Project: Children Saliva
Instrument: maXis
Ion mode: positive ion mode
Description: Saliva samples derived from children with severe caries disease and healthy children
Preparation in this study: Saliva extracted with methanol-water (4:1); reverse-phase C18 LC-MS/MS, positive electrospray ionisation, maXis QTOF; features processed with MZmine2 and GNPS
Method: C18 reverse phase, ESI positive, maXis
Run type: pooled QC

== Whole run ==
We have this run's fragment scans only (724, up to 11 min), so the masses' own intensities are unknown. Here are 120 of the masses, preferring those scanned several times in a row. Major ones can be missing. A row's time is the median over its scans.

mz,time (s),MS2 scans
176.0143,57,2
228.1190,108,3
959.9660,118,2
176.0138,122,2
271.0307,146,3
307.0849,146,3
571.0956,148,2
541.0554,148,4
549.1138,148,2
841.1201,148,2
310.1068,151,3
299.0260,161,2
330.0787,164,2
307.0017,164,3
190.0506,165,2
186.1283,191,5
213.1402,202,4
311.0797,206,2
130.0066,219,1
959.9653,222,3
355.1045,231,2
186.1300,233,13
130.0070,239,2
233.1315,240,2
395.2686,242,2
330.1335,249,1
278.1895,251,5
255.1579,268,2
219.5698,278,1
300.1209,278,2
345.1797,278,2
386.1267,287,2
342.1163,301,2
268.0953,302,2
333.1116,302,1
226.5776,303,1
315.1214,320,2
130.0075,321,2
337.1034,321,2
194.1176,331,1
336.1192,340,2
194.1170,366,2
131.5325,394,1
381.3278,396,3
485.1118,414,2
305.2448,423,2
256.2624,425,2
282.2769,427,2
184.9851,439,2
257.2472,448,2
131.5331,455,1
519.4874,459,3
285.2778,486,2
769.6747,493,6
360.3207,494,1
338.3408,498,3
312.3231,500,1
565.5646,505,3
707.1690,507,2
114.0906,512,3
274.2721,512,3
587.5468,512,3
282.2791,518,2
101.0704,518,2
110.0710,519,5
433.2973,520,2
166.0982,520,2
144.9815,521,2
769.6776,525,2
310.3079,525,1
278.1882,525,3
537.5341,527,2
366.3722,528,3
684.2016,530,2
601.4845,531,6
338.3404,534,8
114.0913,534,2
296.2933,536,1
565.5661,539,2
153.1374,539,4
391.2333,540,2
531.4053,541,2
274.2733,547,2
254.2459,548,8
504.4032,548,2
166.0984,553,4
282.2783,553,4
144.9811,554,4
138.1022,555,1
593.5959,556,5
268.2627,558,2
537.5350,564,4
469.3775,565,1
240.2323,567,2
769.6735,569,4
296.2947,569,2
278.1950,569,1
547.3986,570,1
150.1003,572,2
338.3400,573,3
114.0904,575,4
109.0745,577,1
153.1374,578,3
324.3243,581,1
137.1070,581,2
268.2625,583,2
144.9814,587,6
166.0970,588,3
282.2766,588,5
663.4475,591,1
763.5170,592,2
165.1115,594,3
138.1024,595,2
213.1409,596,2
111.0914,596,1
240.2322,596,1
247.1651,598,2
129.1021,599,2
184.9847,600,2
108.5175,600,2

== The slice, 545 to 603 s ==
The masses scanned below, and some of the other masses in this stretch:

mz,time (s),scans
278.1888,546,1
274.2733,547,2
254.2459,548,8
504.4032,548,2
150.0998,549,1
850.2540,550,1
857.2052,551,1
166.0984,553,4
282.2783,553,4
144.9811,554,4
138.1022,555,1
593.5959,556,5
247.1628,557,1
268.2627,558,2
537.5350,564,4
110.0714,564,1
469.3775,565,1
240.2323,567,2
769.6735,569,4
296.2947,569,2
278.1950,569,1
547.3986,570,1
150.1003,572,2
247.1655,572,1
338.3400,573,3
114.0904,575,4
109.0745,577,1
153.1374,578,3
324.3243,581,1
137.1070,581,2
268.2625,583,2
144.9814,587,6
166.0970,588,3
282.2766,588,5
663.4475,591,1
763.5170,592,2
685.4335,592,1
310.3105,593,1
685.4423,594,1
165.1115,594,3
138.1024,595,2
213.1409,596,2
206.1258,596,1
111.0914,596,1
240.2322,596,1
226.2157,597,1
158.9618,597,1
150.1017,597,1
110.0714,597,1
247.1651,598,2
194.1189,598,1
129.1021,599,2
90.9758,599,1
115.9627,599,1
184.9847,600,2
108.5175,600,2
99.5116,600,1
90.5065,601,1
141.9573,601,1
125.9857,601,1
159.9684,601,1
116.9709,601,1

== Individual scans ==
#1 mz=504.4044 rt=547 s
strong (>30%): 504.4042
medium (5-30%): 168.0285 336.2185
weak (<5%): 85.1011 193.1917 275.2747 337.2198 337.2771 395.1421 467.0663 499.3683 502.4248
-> Best ion formula, uncertain: C31H54NO4+. Class: Pyridines and derivatives.
Assigned peaks: m/z 504.4042 precursor; m/z 336.2185 C19H30NO4+; m/z 275.2747 C20H35+; m/z 168.0285 C7H6NO4+; m/z 85.1011 C6H13+
Chance of each structure for C31H53NO4 [M+H]+: bis(2-butyloctyl) pyridine-2,6-dicarboxylate, CCCCCCC(CCCC)COC(=O)c1cccc(C(=O)OCC(CCCC)CCCCCC)n1 19%; didodecyl pyridine-3,5-dicarboxylate, CCCCCCCCCCCCOC(=O)c1cncc(C(=O)OCCCCCCCCCCCC)c1 6%; none of these 75%

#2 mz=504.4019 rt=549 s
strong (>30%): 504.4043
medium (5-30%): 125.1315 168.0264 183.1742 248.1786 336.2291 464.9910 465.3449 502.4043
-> Best ion formula, uncertain: C31H54NO4+. A better scan would help confirm this.

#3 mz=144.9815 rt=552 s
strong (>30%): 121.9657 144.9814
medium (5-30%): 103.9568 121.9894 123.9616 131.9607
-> Reads as inorganic or metal-containing ion.

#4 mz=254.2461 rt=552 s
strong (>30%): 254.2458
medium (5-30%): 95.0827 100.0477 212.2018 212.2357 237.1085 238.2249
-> Best ion formula, uncertain: C16H32NO+. A better scan would help confirm this.

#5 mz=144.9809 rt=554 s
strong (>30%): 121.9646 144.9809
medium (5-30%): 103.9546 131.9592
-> Reads as inorganic or metal-containing ion.

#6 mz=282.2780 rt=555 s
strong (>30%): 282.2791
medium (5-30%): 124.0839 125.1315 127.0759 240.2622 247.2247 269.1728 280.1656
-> Best ion formula, uncertain: C18H36NO+. A better scan would help confirm this.

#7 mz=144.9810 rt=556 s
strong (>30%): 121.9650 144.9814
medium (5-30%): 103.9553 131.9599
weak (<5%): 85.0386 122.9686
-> Reads as inorganic or metal-containing ion.

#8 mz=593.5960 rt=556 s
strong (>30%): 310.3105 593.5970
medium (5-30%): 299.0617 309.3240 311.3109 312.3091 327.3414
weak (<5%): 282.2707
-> C38H77N2O2+; most likely C38H76N2O2 as [M+H]+. No structure assigned. A better scan would help confirm this.
Assigned peaks: m/z 593.5970 precursor; m/z 310.3105 C20H40NO+; m/z 309.3240 C20H41N2+
Chance of each structure for C38H76N2O2 [M+H]+: CCCCCCCCCCCCCCCCCC(=O)NCCNC(=O)CCCCCCCCCCCCCCCCC 41%; CC(C)CCCCCCCCCCCCCCC(=O)NCCNC(=O)CCCCCCCCCCCCCCC(C)C 5%; none of these 54%

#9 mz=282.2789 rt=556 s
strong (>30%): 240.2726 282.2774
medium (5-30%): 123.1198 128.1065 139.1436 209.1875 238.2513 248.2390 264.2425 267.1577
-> Best ion formula, uncertain: C18H36NO+.

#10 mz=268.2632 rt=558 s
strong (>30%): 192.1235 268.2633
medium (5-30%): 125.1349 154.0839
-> Best ion formula, uncertain: C17H34NO+. A better scan would help confirm this.

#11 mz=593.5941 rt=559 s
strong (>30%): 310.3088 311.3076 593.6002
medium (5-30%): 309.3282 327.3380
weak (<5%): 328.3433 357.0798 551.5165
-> [M+H]+ of C38H76N2O2; probably CCCCCCCCCCCCCCCCCC(=O)NCCNC(=O)CCCCCCCCCCCCCCCCC or a near isomer. Class: Fatty Acyls.
Assigned peaks: m/z 593.6002 precursor; m/z 327.3380 C20H43N2O+; m/z 311.3076 C19H39N2O+; m/z 310.3088 C20H40NO+; m/z 309.3282 C20H41N2+

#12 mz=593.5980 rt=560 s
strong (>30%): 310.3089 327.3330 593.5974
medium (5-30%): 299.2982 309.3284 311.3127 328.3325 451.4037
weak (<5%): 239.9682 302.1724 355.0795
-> [M+H]+ of C38H76N2O2; a weak lead is CCCCCCCCCCCCCCCCCC(=O)NCCNC(=O)CCCCCCCCCCCCCCCCC or something close to it. A better scan would help confirm this.
Assigned peaks: m/z 593.5974 precursor; m/z 310.3089 C20H40NO+

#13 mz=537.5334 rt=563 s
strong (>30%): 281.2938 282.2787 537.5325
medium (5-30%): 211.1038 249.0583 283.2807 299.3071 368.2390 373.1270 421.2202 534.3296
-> [M+H]+ of C34H68N2O2; a weak lead is N-[2-(hexadecanoylamino)ethyl]hexadecanamide, CCCCCCCCCCCCCCCC(=O)NCCNC(=O)CCCCCCCCCCCCCCC or something close to it. Class: Fatty Acyls.
Assigned peaks: m/z 537.5325 precursor; m/z 299.3071 C18H39N2O+; m/z 282.2787 C18H36NO+; m/z 281.2938 C18H37N2+

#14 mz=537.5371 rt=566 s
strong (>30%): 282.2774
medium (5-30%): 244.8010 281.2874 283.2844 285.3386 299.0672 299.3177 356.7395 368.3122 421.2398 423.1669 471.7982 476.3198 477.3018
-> Best ion formula, uncertain: C34H69N2O2+. A better scan would help confirm this.

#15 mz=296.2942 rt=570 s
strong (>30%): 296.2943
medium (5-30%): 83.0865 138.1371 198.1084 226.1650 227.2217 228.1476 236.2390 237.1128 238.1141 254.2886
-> Best ion formula, uncertain: C19H38NO+. A better scan would help confirm this.

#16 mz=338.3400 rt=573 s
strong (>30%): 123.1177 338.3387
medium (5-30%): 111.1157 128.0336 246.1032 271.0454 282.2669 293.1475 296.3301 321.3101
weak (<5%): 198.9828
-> Mass differences fit C2H2O to 296.3301. Fragments with one fitting formula: 128.0336 C5H6NO3+, 123.1177 C9H15+, 111.1157 C8H15+. Formula: undetermined. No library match.

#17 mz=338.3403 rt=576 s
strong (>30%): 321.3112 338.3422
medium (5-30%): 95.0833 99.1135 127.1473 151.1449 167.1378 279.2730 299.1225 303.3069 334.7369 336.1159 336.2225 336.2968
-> Best ion formula, uncertain: C22H44NO+. A better scan would help confirm this.

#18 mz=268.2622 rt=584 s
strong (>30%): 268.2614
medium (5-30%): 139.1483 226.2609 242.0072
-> Best ion formula, uncertain: C17H34NO+. A better scan would help confirm this.

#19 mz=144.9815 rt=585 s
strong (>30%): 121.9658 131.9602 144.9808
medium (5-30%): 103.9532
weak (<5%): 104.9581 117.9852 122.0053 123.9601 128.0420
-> Reads as inorganic or metal-containing ion.

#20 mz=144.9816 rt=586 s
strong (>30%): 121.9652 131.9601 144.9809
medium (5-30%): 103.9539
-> Reads as inorganic or metal-containing ion.

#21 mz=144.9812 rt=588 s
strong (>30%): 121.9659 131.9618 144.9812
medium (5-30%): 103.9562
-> Reads as inorganic or metal-containing ion.

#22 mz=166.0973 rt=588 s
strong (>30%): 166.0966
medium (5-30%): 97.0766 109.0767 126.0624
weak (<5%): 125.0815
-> C8H12N3O+; most likely C8H11N3O as [M+H]+. No structure assigned.
Assigned peaks: m/z 166.0966 precursor; m/z 109.0767 C6H9N2+ loss of C2H3NO; m/z 97.0766 C5H9N2+ loss of C3H3NO
Chance of each structure for C8H11N3O [M+H]+: Cc1[nH]nc2c1C(C=O)NCC2 14%; none of these 86%

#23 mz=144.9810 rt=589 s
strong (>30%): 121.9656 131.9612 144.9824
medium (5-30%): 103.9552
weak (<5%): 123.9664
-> Reads as inorganic or metal-containing ion.

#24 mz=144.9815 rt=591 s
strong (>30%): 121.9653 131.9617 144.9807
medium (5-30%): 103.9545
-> Reads as inorganic or metal-containing ion.

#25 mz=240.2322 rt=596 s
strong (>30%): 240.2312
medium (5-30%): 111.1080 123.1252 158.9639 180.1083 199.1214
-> Best ion formula, uncertain: C15H30NO+. A better scan would help confirm this.

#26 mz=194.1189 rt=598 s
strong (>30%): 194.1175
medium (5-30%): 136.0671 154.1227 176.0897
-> Best ion formula, uncertain: C11H16NO2+. A better scan would help confirm this.

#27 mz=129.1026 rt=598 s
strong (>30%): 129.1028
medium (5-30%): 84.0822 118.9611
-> Best ion formula, uncertain: C6H13N2O+. A better scan would help confirm this.

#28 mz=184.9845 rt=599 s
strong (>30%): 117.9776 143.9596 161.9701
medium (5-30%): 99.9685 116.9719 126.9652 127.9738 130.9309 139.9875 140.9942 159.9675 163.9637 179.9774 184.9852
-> Reads as inorganic or metal-containing ion.

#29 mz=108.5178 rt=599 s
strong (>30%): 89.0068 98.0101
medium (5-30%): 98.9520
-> Reads as inorganic or metal-containing ion. A better scan would help confirm this.

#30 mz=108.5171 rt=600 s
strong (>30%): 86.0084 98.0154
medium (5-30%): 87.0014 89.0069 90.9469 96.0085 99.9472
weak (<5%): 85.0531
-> Reads as inorganic or metal-containing ion. A better scan would help confirm this.

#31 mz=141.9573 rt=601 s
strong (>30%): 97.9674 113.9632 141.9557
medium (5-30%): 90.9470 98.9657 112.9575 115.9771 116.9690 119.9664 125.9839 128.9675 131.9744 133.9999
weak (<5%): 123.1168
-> Reads as inorganic or metal-containing ion.

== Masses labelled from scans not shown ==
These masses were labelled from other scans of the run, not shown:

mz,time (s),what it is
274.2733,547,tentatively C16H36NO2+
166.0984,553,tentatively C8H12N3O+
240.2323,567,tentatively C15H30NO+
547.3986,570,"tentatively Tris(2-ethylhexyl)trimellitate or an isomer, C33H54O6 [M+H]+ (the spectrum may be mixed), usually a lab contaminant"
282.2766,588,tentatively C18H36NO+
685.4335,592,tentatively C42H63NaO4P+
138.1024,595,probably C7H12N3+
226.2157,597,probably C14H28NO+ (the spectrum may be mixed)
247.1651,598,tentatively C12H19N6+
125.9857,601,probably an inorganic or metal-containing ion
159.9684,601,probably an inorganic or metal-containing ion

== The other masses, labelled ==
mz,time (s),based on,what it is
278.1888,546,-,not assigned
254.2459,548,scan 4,tentatively C16H32NO+
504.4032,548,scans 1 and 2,tentatively C31H54NO4+
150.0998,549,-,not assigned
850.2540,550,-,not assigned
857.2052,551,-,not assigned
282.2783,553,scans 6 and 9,tentatively C18H36NO+
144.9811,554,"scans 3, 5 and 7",probably an inorganic or metal-containing ion
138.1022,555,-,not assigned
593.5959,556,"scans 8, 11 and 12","likely CCCCCCCCCCCCCCCCCC(=O)NCCNC(=O)CCCCCCCCCCCCCCCCC or an isomer, C38H76N2O2 [M+H]+, usually a lab contaminant"
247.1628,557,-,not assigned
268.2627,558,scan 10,tentatively C17H34NO+
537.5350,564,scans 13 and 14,"tentatively N-[2-(hexadecanoylamino)ethyl]hexadecanamide or an isomer, C34H68N2O2 [M+H]+, usually a lab contaminant"
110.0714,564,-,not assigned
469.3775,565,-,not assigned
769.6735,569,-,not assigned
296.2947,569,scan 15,tentatively C19H38NO+
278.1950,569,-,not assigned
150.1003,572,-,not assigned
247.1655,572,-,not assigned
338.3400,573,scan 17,tentatively C22H44NO+
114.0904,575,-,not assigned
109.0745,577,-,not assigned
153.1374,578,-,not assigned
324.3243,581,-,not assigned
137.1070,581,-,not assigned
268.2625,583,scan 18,tentatively C17H34NO+
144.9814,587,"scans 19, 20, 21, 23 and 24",probably an inorganic or metal-containing ion
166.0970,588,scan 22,probably C8H11N3O [M+H]+
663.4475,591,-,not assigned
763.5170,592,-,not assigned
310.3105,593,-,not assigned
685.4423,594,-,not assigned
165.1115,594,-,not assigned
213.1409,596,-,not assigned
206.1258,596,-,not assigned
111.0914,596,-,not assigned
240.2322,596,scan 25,tentatively C15H30NO+
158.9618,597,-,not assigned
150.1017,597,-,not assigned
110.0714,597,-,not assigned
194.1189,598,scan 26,tentatively C11H16NO2+
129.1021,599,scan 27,tentatively C6H13N2O+
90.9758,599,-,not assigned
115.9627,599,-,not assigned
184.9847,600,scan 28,probably an inorganic or metal-containing ion
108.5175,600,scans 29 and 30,probably an inorganic or metal-containing ion
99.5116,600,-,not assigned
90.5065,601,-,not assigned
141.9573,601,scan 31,probably an inorganic or metal-containing ion
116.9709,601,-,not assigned